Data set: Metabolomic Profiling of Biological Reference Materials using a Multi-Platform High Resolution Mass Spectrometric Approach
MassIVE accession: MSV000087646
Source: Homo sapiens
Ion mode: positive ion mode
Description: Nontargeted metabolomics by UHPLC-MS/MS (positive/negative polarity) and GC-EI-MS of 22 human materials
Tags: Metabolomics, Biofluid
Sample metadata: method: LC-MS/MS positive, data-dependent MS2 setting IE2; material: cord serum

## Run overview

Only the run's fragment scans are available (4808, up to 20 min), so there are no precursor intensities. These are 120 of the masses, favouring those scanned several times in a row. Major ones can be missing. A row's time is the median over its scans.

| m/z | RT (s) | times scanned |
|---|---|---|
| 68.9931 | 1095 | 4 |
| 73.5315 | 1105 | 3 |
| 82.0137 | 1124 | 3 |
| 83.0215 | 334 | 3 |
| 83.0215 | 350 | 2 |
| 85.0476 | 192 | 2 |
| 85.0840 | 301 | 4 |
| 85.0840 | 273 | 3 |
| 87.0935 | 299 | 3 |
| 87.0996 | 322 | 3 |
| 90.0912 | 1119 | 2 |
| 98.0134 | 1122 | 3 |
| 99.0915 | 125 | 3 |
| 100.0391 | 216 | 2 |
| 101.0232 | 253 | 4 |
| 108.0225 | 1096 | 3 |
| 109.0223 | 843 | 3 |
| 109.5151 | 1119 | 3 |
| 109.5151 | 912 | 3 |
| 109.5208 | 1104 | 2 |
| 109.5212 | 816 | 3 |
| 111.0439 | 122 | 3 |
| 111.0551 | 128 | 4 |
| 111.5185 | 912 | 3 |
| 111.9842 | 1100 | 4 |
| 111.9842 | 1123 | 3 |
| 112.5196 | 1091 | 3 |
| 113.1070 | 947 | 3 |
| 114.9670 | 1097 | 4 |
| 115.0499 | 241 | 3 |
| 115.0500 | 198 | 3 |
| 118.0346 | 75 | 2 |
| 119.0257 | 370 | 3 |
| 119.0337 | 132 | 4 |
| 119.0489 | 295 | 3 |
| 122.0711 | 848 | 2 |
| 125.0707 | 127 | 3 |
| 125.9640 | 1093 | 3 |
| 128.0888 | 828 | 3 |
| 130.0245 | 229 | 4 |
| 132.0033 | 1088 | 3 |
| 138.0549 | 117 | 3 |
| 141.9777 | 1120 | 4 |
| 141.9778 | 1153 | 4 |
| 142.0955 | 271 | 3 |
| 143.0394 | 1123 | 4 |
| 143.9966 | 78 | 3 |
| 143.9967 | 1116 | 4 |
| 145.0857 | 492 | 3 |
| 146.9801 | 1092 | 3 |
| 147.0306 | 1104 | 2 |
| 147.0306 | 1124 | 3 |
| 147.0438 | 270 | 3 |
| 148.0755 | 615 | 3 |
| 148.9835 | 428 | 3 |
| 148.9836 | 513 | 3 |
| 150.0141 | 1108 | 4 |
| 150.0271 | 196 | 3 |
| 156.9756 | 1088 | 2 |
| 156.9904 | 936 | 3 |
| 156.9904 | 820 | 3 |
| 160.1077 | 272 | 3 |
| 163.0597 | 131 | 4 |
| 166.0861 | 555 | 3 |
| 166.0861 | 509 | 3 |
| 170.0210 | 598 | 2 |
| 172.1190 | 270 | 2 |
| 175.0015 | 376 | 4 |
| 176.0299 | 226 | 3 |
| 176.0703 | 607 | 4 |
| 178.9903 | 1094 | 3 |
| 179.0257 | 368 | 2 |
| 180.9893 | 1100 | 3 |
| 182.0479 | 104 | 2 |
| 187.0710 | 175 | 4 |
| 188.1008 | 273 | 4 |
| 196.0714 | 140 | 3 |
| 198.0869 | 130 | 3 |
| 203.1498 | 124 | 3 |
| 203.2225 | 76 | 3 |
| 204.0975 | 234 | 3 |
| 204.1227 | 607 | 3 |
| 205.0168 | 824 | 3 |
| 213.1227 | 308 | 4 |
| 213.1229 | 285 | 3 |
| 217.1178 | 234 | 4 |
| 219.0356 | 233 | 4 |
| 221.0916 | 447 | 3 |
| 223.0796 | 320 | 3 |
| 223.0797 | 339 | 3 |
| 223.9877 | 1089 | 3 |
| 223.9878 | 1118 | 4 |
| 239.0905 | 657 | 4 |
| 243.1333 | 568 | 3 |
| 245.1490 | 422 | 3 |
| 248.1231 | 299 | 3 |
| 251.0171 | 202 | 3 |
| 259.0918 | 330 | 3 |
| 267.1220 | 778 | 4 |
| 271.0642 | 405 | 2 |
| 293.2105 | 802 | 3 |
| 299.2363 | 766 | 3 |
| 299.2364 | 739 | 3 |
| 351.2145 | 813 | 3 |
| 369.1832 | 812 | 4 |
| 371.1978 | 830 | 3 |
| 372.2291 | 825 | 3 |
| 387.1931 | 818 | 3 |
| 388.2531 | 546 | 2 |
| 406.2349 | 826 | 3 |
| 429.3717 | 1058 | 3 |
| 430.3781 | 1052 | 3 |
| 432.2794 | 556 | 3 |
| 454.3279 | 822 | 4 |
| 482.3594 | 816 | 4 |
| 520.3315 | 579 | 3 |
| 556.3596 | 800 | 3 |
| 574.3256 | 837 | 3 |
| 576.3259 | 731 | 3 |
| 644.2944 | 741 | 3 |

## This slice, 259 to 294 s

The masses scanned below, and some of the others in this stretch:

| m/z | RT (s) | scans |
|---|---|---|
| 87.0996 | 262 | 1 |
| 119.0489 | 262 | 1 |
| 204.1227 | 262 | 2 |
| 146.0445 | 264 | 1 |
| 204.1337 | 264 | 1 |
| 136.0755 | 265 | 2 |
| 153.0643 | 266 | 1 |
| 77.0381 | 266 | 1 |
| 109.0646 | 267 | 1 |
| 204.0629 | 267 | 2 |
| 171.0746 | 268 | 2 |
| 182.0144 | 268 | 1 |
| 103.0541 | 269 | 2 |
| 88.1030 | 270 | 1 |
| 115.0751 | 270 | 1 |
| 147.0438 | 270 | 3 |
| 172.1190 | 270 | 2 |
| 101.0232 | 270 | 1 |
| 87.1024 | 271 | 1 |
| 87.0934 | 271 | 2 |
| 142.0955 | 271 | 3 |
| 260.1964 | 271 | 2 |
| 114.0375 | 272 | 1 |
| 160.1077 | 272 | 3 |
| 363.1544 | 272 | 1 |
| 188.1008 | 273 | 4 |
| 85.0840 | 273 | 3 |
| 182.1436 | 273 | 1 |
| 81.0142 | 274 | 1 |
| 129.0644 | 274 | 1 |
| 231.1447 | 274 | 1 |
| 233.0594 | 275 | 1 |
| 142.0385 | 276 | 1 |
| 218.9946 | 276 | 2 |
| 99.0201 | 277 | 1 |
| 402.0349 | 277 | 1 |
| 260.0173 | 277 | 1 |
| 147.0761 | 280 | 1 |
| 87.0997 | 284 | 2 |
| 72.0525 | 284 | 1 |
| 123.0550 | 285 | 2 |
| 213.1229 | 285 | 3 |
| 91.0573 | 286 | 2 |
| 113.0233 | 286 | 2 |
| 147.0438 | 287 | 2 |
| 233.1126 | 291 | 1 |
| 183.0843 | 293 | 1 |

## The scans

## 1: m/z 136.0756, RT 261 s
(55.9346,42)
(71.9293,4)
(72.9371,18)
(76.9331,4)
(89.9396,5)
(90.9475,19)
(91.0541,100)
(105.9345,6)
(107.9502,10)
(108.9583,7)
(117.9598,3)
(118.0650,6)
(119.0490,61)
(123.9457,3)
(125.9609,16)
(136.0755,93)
Ion formula C8H10NO+; adduct and structure open.
Peak assignments:
- 91.0541 = C7H7+
- 118.0650 = C8H8N+
- 119.0490 = C8H7O+
- 136.0755 = C8H10NO+ (precursor)

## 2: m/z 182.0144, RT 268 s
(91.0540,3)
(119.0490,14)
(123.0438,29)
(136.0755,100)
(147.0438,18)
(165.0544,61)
Unknown.

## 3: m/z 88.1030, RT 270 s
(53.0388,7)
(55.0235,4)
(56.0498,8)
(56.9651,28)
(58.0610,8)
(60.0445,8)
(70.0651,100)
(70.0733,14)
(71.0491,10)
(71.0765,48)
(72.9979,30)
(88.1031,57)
Losses from the precursor: NH3 to 71.0765.

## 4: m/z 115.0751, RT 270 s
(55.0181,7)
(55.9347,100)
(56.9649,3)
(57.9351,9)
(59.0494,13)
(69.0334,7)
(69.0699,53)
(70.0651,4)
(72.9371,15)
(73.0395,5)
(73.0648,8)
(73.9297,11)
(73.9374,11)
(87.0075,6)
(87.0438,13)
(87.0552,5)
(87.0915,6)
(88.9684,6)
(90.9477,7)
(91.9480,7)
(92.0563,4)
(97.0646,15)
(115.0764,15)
Likely formula C6H10O2 ([M+H]+, ion C6H11O2+).

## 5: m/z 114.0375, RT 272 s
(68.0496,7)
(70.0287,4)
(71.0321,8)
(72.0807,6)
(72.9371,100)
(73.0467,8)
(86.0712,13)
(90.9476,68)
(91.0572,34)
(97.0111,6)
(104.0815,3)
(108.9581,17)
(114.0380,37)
Tentative composition C5H8NS+. Some main peaks are unassigned, so the spectrum may be mixed.

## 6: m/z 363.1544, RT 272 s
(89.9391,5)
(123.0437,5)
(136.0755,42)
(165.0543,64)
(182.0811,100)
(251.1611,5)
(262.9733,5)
Ion formula C18H23N2O6+; adduct and structure open.
Peak assignments:
- 123.0437 = C7H7O2+
- 136.0755 = C8H10NO+
- 165.0543 = C9H9O3+
- 182.0811 = C9H12NO3+

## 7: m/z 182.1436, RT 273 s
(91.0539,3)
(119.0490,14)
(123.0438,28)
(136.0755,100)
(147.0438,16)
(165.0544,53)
Not annotated.

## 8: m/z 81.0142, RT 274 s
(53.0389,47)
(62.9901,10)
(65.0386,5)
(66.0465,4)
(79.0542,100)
Unassigned.

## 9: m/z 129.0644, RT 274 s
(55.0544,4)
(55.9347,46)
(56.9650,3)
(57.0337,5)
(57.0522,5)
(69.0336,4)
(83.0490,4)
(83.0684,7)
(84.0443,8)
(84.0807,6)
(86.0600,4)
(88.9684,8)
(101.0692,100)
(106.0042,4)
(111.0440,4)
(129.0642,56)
Losses from the precursor: CO to 101.0692. Fragments with one fitting formula: 84.0443 C4H6NO+, 57.0337 C3H5O+.

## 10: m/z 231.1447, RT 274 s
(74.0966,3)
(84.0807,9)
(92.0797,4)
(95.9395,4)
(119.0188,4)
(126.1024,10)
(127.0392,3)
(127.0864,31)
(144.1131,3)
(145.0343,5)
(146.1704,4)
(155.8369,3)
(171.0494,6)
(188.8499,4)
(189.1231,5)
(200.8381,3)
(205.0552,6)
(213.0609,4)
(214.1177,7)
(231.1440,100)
Tentative composition C9H19N4O3+.
Peak assignments:
- 74.0966 = C4H12N+
- 84.0807 = C5H10N+
- 126.1024 = C6H12N3+
- 127.0392 = C6H7O3+
- 127.0864 = C6H11N2O+
- 144.1131 = C6H14N3O+
- 189.1231 = C8H17N2O3+
- 214.1177 = C9H16N3O3+
- 231.1440 = C9H19N4O3+ (precursor)
Chance of each structure for C9H18N4O3 [M+H]+:
- 2-acetamido-6-(diaminomethylideneamino)hexanoic acid, CC(=O)NC(CCCCN=C(N)N)C(=O)O: 16%
- not listed: 84%

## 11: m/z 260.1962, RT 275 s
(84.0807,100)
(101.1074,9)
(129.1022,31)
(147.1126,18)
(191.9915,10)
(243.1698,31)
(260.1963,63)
H-Lys-Leu-OH, C12H25N3O3, [M+H]+, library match (level 2). SMILES NCCCCC(N)C(=O)NC(CC(C)C)C(=O)O Ambiguous: Lysyl-Isoleucine (CCC(C)C(NC(=O)C(N)CCCCN)C(=O)O) fits too.
Peak assignments:
- 84.0807 = C5H10N+
- 101.1074 = C5H13N2+
- 129.1022 = C6H13N2O+
- 147.1126 = C6H15N2O2+
- 243.1698 = C12H23N2O3+
- 260.1963 = C12H26N3O3+ (precursor)

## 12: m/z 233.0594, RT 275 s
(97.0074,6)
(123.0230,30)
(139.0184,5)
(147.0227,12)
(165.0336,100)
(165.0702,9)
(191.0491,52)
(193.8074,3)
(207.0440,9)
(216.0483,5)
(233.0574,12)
Formula only (level 4): ion C16H9O2+; adduct uncertain.

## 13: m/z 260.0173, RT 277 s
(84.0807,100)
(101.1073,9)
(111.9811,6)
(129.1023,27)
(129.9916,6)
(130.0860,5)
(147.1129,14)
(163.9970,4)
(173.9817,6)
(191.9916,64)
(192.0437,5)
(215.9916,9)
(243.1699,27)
Not annotated.

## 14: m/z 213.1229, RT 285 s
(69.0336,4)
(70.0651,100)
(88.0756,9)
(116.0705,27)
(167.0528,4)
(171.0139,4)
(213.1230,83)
[M+H]+ of C10H16N2O3; a weak lead is Pro-Pro, O=C(O)C1CCCN1C(=O)C1CCCN1 or something close to it.
Peak assignments:
- 70.0651 = C4H8N+
- 88.0756 = C4H10NO+
- 116.0705 = C5H10NO2+
- 213.1230 = C10H17N2O3+ (precursor)

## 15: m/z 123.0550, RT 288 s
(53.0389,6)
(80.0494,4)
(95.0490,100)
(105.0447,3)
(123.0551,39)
Ion formula C6H7N2O+; adduct and structure open.

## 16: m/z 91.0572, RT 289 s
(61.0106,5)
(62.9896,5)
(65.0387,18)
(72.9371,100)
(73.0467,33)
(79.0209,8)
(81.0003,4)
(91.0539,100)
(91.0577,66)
Losses from the precursor: H2O to 73.0467.

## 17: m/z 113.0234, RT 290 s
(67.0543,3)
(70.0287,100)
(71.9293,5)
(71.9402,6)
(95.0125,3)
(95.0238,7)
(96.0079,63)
Tentative composition C5H5O3+.

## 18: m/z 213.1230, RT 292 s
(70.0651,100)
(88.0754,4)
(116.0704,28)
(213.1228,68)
[M+H]+ of C10H16N2O3; a weak lead is Pro-Pro, O=C(O)C1CCCN1C(=O)C1CCCN1 or something close to it.
Peak assignments:
- 70.0651 = C4H8N+
- 88.0754 = C4H10NO+
- 116.0704 = C5H10NO2+
- 213.1228 = C10H17N2O3+ (precursor)

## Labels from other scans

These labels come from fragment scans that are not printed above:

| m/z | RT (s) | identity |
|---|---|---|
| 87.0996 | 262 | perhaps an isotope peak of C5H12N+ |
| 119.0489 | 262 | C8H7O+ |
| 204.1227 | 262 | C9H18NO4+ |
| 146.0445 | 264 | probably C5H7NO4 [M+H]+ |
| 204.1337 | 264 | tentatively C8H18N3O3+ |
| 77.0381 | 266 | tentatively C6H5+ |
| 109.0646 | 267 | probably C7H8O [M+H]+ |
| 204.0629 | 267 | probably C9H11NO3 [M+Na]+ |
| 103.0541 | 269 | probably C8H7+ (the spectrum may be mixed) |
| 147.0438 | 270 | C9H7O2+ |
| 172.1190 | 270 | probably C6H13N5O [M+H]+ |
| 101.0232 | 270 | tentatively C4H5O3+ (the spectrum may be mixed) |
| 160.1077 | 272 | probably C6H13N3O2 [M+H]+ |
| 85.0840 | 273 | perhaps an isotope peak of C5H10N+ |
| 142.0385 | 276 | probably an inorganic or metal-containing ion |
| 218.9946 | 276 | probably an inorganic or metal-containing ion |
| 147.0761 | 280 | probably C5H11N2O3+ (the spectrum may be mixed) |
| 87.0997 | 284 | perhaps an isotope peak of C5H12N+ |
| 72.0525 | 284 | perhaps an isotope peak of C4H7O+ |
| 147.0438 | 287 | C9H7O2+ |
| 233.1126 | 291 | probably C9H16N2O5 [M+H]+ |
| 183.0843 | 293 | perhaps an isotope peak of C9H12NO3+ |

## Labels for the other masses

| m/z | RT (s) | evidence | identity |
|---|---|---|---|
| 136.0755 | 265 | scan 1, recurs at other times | C8H10NO+ (perhaps background, or a peak's tail) |
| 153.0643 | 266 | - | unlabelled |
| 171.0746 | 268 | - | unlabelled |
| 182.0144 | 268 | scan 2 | unlabelled |
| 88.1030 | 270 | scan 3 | unlabelled |
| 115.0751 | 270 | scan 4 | probably C6H10O2 [M+H]+ |
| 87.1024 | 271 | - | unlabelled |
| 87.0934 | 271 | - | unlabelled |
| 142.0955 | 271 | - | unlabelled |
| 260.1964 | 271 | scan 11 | putatively H-Lys-Leu-OH or an isomer, C12H25N3O3 [M+H]+ |
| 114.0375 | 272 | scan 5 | tentatively C5H8NS+ (the spectrum may be mixed) |
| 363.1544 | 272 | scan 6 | C18H23N2O6+ |
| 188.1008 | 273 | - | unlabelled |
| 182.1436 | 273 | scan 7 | unlabelled |
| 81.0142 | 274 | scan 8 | unlabelled |
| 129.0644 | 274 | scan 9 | unlabelled |
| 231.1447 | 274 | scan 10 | tentatively C9H19N4O3+ |
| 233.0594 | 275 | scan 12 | C16H9O2+ |
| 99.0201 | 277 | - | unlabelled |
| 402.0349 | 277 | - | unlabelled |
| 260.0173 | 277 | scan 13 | unlabelled |
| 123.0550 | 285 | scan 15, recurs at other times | probably C6H7N2O+ (perhaps background, or a peak's tail) |
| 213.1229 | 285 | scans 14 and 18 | tentatively Pro-Pro or an isomer, C10H16N2O3 [M+H]+ |
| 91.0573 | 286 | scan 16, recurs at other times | unlabelled (perhaps background, or a peak's tail) |
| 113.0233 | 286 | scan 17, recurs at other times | tentatively C5H5O3+ (perhaps background, or a peak's tail) |